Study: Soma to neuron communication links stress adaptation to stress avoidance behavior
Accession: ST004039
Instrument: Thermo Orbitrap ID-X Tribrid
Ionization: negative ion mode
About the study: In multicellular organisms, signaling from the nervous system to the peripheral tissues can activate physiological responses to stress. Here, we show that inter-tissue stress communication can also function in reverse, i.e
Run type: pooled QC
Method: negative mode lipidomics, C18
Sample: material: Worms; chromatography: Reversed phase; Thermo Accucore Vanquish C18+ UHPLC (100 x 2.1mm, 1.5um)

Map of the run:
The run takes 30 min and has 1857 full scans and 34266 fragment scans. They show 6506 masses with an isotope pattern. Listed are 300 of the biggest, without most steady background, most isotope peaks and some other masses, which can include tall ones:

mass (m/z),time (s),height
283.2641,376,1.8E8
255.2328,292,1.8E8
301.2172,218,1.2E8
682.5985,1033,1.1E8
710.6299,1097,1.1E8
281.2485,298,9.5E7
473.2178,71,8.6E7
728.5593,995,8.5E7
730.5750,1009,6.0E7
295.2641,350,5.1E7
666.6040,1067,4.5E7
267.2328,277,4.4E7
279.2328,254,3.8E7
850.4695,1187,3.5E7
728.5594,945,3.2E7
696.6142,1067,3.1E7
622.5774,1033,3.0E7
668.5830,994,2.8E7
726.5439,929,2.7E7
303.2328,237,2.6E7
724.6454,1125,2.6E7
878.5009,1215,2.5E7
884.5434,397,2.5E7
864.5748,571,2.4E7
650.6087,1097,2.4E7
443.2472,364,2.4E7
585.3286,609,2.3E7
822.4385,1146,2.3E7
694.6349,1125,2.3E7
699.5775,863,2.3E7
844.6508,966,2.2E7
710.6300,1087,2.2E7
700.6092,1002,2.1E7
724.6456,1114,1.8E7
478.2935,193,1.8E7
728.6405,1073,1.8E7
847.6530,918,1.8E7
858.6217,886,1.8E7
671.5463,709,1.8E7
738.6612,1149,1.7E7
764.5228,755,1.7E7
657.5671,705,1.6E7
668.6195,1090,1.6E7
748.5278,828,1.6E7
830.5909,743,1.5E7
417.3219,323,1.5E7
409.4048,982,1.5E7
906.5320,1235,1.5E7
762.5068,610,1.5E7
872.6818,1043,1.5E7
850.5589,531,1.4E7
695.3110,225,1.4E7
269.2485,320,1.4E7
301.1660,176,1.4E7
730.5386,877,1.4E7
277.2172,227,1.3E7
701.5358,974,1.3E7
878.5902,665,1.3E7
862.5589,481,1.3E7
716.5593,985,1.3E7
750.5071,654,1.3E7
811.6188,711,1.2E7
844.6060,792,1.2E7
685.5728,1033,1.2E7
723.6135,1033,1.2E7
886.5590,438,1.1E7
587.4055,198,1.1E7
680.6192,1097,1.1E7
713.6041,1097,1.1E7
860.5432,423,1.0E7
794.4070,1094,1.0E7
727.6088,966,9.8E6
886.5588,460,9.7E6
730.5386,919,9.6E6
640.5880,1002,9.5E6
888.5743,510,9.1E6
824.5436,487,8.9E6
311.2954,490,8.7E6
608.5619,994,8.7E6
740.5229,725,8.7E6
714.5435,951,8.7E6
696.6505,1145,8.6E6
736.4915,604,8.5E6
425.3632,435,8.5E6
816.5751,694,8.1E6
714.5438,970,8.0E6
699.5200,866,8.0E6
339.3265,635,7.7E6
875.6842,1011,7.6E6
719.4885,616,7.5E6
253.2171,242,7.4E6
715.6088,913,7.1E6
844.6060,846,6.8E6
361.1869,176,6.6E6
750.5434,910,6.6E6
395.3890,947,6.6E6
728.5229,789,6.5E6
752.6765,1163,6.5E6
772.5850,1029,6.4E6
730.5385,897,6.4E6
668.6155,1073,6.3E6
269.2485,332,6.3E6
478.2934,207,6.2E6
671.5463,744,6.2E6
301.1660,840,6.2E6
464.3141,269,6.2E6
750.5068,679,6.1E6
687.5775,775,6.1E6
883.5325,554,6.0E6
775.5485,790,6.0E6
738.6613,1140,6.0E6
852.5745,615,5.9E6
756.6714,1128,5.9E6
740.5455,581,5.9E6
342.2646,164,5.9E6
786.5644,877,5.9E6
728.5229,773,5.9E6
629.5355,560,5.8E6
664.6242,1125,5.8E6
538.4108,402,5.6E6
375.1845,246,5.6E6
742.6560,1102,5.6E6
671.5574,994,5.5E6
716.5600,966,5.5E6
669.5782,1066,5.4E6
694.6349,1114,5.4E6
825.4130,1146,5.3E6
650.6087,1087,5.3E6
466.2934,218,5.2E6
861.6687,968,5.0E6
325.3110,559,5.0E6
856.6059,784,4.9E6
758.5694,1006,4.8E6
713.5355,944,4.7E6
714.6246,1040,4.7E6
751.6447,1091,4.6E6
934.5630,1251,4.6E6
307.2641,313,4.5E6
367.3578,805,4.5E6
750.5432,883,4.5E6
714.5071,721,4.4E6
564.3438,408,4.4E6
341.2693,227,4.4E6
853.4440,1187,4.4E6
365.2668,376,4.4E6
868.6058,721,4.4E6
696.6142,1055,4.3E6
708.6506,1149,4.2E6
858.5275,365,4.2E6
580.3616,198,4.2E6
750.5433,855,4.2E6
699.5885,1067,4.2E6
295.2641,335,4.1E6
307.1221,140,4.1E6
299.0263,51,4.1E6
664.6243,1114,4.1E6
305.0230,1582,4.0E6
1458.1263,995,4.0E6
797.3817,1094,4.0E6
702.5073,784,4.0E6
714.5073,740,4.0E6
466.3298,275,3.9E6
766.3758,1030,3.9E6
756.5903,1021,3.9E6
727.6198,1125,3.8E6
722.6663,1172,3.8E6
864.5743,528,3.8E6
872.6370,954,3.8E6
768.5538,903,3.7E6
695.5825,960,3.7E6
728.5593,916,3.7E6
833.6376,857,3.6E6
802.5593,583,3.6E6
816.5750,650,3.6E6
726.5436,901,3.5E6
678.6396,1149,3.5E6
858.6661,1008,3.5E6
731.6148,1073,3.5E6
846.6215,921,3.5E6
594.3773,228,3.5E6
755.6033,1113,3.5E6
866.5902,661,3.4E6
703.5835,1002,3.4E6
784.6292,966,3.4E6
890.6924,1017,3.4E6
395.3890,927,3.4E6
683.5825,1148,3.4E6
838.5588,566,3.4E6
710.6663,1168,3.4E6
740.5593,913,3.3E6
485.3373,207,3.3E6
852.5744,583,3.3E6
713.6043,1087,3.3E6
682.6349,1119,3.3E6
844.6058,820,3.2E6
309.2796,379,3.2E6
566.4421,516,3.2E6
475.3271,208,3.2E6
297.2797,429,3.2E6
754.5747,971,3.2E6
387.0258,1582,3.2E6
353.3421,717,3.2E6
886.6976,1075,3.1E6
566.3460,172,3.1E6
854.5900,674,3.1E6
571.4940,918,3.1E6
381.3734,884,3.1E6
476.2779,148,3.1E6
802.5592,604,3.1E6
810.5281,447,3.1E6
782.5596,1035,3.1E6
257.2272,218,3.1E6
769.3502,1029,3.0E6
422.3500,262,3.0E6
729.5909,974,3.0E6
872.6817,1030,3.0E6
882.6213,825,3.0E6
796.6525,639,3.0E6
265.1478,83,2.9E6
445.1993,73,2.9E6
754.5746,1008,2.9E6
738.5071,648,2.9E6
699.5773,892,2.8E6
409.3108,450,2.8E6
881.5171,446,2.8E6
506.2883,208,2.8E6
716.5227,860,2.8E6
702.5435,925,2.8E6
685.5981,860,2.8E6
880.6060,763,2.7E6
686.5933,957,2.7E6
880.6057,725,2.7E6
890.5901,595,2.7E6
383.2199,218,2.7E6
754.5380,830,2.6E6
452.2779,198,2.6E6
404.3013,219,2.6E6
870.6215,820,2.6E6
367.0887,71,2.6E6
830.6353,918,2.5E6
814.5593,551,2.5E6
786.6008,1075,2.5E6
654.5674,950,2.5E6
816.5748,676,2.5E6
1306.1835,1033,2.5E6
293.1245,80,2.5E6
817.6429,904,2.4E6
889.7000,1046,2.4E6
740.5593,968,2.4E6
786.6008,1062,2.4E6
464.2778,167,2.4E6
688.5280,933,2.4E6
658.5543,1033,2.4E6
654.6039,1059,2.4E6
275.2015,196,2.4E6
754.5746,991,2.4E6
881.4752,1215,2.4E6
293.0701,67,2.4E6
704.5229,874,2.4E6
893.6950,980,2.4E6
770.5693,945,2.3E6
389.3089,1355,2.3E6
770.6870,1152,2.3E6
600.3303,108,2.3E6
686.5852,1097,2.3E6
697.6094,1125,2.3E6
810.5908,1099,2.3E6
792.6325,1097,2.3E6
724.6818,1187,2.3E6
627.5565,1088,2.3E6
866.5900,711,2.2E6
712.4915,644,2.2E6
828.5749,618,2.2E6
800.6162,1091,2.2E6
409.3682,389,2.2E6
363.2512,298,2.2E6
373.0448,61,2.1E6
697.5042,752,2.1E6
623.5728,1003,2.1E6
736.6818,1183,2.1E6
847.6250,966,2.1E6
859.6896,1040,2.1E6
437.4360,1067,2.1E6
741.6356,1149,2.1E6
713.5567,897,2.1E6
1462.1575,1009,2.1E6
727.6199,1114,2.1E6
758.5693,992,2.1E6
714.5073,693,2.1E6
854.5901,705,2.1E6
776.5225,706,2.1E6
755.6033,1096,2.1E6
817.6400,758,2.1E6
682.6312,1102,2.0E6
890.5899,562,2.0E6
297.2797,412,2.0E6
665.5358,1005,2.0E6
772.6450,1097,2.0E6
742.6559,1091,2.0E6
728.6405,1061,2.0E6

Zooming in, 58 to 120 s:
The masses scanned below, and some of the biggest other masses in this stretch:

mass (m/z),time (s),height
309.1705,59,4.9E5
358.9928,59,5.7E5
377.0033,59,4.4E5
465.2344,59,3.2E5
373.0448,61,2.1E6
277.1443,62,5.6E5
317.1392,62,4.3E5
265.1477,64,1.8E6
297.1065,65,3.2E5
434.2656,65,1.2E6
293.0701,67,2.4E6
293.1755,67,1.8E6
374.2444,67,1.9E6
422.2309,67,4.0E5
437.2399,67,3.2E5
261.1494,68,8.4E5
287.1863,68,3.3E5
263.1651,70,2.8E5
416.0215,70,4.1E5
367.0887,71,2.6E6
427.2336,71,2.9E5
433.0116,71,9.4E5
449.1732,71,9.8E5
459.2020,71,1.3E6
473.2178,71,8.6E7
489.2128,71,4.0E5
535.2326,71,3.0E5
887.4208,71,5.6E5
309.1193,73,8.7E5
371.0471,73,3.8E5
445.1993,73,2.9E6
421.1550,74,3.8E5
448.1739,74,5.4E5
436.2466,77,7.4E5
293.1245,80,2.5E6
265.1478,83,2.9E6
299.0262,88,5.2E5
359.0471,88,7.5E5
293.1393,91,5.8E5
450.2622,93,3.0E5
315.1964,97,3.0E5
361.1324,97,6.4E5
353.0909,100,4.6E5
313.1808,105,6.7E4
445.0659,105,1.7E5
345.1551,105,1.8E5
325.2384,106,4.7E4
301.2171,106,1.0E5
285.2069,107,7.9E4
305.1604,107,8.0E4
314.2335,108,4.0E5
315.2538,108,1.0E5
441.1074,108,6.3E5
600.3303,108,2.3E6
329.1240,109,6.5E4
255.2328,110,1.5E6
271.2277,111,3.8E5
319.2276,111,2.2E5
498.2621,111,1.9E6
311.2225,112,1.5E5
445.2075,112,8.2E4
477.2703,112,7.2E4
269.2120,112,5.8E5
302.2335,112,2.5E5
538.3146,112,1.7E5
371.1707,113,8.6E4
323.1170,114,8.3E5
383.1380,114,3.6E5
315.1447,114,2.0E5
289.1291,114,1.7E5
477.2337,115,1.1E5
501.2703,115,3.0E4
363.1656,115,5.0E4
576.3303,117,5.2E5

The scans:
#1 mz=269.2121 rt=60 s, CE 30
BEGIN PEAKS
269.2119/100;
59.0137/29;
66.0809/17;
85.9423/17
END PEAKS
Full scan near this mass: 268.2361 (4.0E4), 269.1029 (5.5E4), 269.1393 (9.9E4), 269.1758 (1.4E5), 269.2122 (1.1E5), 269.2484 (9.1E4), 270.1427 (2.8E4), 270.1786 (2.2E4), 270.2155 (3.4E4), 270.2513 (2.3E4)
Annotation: Tentative composition C16H29O3-. The spectrum may be mixed.

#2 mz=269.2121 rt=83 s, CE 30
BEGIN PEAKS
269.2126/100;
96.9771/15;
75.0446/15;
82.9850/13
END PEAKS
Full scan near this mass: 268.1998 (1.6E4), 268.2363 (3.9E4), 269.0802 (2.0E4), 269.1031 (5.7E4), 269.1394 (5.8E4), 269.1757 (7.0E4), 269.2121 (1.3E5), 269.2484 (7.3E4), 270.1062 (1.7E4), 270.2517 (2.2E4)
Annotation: Tentative composition C16H29O3-. A better scan would help confirm this. The spectrum may be mixed.

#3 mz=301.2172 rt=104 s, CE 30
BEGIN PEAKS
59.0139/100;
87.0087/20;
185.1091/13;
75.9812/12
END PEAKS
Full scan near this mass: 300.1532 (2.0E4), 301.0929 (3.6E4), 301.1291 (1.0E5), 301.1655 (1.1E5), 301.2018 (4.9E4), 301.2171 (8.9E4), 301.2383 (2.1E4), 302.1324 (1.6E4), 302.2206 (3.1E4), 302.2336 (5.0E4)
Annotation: Ion C20H29O2-, likely [M-H]- of C20H30O2; structure open. A better scan would help confirm this. Confidence 0.70. The spectrum may be mixed.
Fragment ions: 59.0139 = C2H3O2-

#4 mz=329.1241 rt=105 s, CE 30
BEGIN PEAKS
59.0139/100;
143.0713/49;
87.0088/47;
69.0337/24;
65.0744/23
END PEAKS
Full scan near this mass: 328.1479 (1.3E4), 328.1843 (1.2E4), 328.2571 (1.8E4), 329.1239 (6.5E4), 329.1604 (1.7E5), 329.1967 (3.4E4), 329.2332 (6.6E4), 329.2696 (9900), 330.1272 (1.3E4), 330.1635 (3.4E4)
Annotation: Tentative composition C15H21O8-. Confidence 0.52. The spectrum may be mixed.
Fragment ions: 59.0139 = C2H3O2- | 69.0337 = C4H5O- | 87.0088 = C3H3O3- | 143.0713 = C7H11O3- (C8H10O5 lost)

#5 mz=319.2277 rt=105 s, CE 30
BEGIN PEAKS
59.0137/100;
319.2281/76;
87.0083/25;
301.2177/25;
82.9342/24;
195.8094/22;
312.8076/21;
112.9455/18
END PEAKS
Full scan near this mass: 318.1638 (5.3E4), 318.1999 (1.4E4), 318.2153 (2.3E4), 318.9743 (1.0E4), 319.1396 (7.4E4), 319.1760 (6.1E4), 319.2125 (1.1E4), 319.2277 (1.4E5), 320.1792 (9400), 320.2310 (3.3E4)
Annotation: Ion C20H31O3-, likely [M-H]- of C20H32O3; structure open. Confidence 0.91.
Fragment ions: 59.0137 = C2H3O2- | 87.0083 = C3H3O3- | 301.2177 = C20H29O2- (H2O lost) | 319.2281 = C20H31O3- precursor

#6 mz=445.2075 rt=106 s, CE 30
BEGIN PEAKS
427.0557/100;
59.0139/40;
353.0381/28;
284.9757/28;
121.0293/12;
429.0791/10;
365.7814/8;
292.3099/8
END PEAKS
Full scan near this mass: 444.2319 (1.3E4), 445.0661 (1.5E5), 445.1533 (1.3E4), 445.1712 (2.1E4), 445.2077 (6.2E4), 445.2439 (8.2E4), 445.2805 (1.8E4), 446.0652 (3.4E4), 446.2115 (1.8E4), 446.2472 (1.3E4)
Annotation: Likely metal adduct ion. Confidence 0.51. The spectrum may be mixed.

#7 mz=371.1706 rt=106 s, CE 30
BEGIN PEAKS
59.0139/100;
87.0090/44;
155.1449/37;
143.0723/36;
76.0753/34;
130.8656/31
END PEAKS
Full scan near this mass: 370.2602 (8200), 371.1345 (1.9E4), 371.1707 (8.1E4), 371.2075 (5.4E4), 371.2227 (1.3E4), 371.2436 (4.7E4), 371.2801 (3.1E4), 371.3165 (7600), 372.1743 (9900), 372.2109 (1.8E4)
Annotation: Composition C18H27O8-; not identified further. A better scan would help confirm this. Confidence 0.97. The spectrum may be mixed.
Fragment ions: 59.0139 = C2H3O2- | 87.0090 = C3H3O3- | 155.1449 = C10H19O-

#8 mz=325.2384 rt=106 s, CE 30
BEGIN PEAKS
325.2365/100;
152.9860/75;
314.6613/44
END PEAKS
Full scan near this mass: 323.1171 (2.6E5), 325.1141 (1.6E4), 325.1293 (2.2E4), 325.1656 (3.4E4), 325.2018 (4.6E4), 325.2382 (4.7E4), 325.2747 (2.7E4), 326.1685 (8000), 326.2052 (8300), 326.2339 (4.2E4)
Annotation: Tentative composition C19H33O4-. A better scan would help confirm this. The spectrum may be mixed.

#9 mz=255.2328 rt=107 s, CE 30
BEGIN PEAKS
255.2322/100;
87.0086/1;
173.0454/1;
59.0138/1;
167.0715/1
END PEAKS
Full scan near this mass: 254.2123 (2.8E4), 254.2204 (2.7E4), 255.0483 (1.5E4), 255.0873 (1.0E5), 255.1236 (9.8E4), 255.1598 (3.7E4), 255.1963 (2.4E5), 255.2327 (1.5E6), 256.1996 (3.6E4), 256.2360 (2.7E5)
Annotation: Tentative composition C16H31O2-. A better scan would help confirm this.

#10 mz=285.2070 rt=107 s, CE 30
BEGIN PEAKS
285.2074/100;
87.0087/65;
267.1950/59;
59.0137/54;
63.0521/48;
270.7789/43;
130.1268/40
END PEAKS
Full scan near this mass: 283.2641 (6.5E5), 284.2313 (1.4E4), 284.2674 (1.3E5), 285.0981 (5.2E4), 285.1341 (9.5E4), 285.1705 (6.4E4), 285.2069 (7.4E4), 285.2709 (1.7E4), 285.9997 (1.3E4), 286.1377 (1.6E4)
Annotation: Composition C16H29O4-; not identified further. A better scan would help confirm this. The spectrum may be mixed.

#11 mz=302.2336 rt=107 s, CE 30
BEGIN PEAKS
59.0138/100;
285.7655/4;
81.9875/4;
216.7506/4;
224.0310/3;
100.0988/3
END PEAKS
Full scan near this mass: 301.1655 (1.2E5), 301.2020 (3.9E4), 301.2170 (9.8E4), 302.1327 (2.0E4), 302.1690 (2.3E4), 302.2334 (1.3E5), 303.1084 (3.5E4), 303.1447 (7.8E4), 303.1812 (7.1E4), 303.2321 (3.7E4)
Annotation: Tentative composition C16H32NO4-. Confidence 0.65.
Fragment ions: 59.0138 = C2H3O2-

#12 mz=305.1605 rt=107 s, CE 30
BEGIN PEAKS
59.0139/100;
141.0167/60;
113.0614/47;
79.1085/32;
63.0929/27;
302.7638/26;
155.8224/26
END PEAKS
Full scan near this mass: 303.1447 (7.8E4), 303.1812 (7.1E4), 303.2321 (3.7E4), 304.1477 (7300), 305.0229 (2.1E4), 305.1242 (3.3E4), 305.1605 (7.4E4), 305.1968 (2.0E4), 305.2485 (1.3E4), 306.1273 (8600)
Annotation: Tentative composition C14H25O7-. A better scan would help confirm this. The spectrum may be mixed.

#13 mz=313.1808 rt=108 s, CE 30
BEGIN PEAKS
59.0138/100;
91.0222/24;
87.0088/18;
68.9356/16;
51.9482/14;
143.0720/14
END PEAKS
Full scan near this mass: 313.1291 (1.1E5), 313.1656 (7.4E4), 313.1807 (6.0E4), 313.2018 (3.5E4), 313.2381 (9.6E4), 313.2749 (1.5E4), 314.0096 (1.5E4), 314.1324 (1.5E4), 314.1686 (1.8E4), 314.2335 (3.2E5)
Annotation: Formula candidates: C20H25O3- 0.53. If right, neutral C20H26O3, [M-H]-. Under C20H25O3-: assigned ions: 143.0720 C7H11O3-, 87.0088 C3H3O3-, 59.0138 C2H3O2-. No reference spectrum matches. The spectrum may be mixed.

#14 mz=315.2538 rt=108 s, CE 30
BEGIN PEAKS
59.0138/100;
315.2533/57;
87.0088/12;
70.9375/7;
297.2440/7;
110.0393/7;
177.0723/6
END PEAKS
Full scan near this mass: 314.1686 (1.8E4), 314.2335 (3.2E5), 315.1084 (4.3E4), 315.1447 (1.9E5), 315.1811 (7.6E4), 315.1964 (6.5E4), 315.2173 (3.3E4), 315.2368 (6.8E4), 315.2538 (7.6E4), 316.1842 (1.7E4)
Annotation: Composition C18H35O4-; not identified further. Confidence 0.98.
Fragment ions: 59.0138 = C2H3O2- | 87.0088 = C3H3O3- | 297.2440 = C18H33O3- (H2O lost) | 315.2533 = C18H35O4- precursor

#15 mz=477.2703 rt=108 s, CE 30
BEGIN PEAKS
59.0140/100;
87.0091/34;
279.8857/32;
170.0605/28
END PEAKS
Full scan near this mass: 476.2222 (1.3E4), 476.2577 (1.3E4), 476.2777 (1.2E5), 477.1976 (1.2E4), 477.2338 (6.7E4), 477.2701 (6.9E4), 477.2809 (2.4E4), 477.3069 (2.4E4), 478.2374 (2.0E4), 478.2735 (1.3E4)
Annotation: Tentative composition C23H41O10-. Another ion of the same compound would help confirm this. Confidence 0.60. The spectrum may be mixed.
Fragment ions: 59.0140 = C2H3O2- | 87.0091 = C3H3O3-

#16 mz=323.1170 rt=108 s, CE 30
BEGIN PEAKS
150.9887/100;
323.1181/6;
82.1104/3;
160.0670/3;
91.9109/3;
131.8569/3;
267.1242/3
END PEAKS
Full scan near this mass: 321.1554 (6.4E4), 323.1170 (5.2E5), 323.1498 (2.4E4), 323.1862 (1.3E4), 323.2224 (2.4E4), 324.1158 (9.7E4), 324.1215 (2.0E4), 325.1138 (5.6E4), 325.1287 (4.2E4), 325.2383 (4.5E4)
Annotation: Formula candidates: C13H23O7S- 0.40. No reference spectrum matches.

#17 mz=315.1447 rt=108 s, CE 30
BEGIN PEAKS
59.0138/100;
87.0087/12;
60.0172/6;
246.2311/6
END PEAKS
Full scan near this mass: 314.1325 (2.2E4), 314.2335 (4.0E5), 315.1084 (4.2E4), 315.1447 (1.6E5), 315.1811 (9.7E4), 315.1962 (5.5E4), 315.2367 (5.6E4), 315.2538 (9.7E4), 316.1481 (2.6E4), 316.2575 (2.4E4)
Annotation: Tentative composition C15H23O7-. Confidence 0.85. The spectrum may be mixed.
Fragment ions: 59.0138 = C2H3O2- | 87.0087 = C3H3O3-

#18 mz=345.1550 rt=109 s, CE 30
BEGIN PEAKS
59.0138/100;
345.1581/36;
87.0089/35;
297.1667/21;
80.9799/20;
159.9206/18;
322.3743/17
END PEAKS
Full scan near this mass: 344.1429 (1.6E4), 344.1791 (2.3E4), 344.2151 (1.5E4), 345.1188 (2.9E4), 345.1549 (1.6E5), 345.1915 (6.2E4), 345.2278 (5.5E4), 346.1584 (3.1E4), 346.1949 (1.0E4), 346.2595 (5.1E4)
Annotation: Tentative composition C16H25O8-. Confidence 0.65.
Fragment ions: 59.0138 = C2H3O2- | 87.0089 = C3H3O3- | 345.1581 = C16H25O8- precursor

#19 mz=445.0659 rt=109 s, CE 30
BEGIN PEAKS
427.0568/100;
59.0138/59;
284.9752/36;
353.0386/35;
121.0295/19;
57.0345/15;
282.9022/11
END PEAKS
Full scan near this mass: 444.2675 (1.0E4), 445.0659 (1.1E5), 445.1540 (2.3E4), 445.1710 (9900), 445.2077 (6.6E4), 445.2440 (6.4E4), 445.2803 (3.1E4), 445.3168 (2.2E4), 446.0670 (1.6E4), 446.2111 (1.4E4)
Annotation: Likely metal adduct ion. Confidence 0.51. The spectrum may be mixed.

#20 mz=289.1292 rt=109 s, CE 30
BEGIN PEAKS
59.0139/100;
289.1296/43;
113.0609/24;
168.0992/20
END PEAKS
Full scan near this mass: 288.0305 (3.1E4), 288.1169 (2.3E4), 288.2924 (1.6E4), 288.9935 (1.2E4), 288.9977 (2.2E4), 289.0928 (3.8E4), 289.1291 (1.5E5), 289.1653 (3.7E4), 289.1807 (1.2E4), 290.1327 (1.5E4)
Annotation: Tentative composition C13H21O7-. Confidence 0.88.
Fragment ions: 59.0139 = C2H3O2- | 113.0609 = C6H9O2- (C7H12O5 lost) | 289.1296 = C13H21O7- precursor

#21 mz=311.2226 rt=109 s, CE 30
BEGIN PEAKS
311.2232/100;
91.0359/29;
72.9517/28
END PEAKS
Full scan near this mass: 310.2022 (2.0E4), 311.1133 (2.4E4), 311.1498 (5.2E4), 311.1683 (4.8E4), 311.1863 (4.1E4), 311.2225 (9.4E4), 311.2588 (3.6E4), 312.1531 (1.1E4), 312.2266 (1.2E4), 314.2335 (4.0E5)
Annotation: Tentative composition C18H31O4-. A better scan would help confirm this. The spectrum may be mixed.

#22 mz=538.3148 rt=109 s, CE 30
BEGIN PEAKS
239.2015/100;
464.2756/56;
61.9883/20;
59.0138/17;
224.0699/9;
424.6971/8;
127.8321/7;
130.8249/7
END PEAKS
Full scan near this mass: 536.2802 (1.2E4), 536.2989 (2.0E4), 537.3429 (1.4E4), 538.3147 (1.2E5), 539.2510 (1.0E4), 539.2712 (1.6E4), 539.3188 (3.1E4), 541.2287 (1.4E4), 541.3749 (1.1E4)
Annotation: Composition C25H49NO9P-; not identified further. Confidence 0.94. Class: Glycerophospholipids.
Fragment ions: 59.0138 = C2H3O2- | 224.0699 = C7H15NO5P- | 239.2015 = C15H27O2-

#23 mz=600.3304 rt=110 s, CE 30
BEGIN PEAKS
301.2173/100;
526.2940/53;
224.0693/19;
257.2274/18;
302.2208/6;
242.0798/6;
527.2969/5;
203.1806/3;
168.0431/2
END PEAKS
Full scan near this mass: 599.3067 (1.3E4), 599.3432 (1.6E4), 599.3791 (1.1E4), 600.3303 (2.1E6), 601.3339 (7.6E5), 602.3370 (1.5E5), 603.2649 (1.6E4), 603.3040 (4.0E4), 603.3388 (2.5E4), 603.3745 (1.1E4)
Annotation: Composition C30H51NO9P-; not identified further. Confidence 0.91.
Fragment ions: 224.0693 = C7H15NO5P- | 242.0798 = C7H17NO6P- | 257.2274 = C19H29- | 301.2173 = C20H29O2- | 526.2940 = C27H45NO7P- (C3H6O2 lost)

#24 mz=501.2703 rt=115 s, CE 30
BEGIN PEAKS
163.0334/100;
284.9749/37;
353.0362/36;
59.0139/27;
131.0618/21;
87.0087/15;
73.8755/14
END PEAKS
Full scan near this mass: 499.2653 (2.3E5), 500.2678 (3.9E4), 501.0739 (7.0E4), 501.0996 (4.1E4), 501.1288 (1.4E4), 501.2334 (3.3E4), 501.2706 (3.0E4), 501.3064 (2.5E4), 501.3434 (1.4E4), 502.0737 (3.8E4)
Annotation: No formula scored well. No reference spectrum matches. The spectrum may be mixed.

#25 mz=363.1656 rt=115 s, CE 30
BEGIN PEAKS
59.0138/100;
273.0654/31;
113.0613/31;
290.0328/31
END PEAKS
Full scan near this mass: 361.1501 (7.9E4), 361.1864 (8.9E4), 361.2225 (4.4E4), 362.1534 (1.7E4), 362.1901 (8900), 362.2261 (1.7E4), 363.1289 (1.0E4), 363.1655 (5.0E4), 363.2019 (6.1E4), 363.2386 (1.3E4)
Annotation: Composition C16H27O9-; not identified further. Confidence 0.95.
Fragment ions: 59.0138 = C2H3O2- | 113.0613 = C6H9O2-

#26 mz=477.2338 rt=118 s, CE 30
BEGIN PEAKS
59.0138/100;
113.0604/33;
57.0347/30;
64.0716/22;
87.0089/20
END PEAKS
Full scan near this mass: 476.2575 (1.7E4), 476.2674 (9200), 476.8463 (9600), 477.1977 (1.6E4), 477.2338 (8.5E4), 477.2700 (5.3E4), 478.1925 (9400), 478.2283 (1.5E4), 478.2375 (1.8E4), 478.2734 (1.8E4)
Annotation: Composition C22H37O11-; not identified further. Confidence 0.91.
Fragment ions: 57.0347 = C3H5O- | 59.0138 = C2H3O2- | 87.0089 = C3H3O3- | 113.0604 = C6H9O2-

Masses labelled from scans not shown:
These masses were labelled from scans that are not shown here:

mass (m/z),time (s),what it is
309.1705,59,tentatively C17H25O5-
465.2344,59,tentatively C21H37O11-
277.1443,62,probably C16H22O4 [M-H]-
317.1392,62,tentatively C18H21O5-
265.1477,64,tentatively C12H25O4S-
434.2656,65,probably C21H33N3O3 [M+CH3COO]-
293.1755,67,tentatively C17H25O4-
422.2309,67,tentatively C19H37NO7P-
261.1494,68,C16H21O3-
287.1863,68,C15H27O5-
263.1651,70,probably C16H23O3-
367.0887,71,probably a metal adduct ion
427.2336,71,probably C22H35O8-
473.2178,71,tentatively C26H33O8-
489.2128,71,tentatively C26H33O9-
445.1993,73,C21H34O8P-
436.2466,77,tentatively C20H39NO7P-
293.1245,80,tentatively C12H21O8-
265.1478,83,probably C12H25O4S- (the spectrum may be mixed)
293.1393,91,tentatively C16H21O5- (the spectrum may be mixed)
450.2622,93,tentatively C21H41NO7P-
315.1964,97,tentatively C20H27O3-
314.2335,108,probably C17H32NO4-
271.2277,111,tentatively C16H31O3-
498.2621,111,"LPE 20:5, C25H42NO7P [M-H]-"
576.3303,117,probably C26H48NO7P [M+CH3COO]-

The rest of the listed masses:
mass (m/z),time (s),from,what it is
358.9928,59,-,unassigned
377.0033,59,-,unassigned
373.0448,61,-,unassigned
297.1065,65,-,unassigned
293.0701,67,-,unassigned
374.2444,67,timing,probably [M-H]- of the molecule that gives 434.2656 (C21H33N3O3)
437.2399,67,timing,probably [M+NO3]- of the molecule that gives 434.2656 (C21H33N3O3)
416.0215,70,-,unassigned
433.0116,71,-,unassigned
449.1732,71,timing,probably [M+Cl]- of the molecule that gives 473.2178 (tentatively C24H30O6)
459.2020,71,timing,probably [M+HCOO]- of the molecule that gives 473.2178 (tentatively C24H30O6)
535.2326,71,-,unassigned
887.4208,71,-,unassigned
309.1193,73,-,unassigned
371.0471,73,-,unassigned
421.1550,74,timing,probably [M+Cl]- of the molecule that gives 445.1993 (C19H31O6P)
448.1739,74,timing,probably [M+NO3]- of the molecule that gives 445.1993 (C19H31O6P)
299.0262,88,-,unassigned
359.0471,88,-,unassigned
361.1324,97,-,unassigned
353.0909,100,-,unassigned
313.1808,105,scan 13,unassigned
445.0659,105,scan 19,probably a metal adduct ion
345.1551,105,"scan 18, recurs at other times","tentatively C16H25O8- (perhaps background, or a peak's tail)"
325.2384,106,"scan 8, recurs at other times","tentatively C19H33O4- (the spectrum may be mixed) (perhaps background, or a peak's tail)"
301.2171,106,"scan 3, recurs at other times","probably C20H30O2 [M-H]- (the spectrum may be mixed) (perhaps background, or a peak's tail)"
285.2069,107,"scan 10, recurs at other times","probably C16H29O4- (the spectrum may be mixed) (perhaps background, or a peak's tail)"
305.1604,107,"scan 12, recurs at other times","tentatively C14H25O7- (the spectrum may be mixed) (perhaps background, or a peak's tail)"
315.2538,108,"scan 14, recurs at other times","C18H35O4- (perhaps background, or a peak's tail)"
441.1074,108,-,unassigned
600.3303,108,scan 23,C30H51NO9P-
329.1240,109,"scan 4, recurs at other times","tentatively C15H21O8- (the spectrum may be mixed) (perhaps background, or a peak's tail)"
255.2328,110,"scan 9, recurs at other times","tentatively C16H31O2- (perhaps background, or a peak's tail)"
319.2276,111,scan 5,probably C20H32O3 [M-H]-
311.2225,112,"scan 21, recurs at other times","tentatively C18H31O4- (the spectrum may be mixed) (perhaps background, or a peak's tail)"
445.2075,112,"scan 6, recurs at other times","probably a metal adduct ion (perhaps background, or a peak's tail)"
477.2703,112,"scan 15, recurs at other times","tentatively C23H41O10- (the spectrum may be mixed) (perhaps background, or a peak's tail)"
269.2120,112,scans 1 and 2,tentatively C16H29O3- (the spectrum may be mixed)
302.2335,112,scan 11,tentatively C16H32NO4-
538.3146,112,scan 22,C25H49NO9P-
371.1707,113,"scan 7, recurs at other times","probably C18H27O8- (the spectrum may be mixed) (perhaps background, or a peak's tail)"
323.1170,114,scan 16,unassigned
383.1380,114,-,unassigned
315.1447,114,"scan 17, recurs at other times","tentatively C15H23O7- (the spectrum may be mixed) (perhaps background, or a peak's tail)"
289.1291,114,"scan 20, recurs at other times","tentatively C13H21O7- (perhaps background, or a peak's tail)"
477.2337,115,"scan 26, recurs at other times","C22H37O11- (perhaps background, or a peak's tail)"
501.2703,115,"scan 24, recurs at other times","unassigned (perhaps background, or a peak's tail)"
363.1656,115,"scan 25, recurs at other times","C16H27O9- (perhaps background, or a peak's tail)"

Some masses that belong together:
- At 65 s, 3 masses probably come from one molecule, C21H33N3O3: 434.2656 [M+CH3COO]-, 374.2444 [M-H]- and 437.2399 [M+NO3]-.
- At 71 s, 3 masses probably come from one molecule, C24H30O6: 473.2178 [M+CH3COO]-, 459.2020 [M+HCOO]- and 449.1732 [M+Cl]-.
- At 73 s, 3 masses probably come from one molecule, C19H31O6P: 445.1993 [M+CH3COO]-, 421.1550 [M+Cl]- and 448.1739 [M+NO3]-.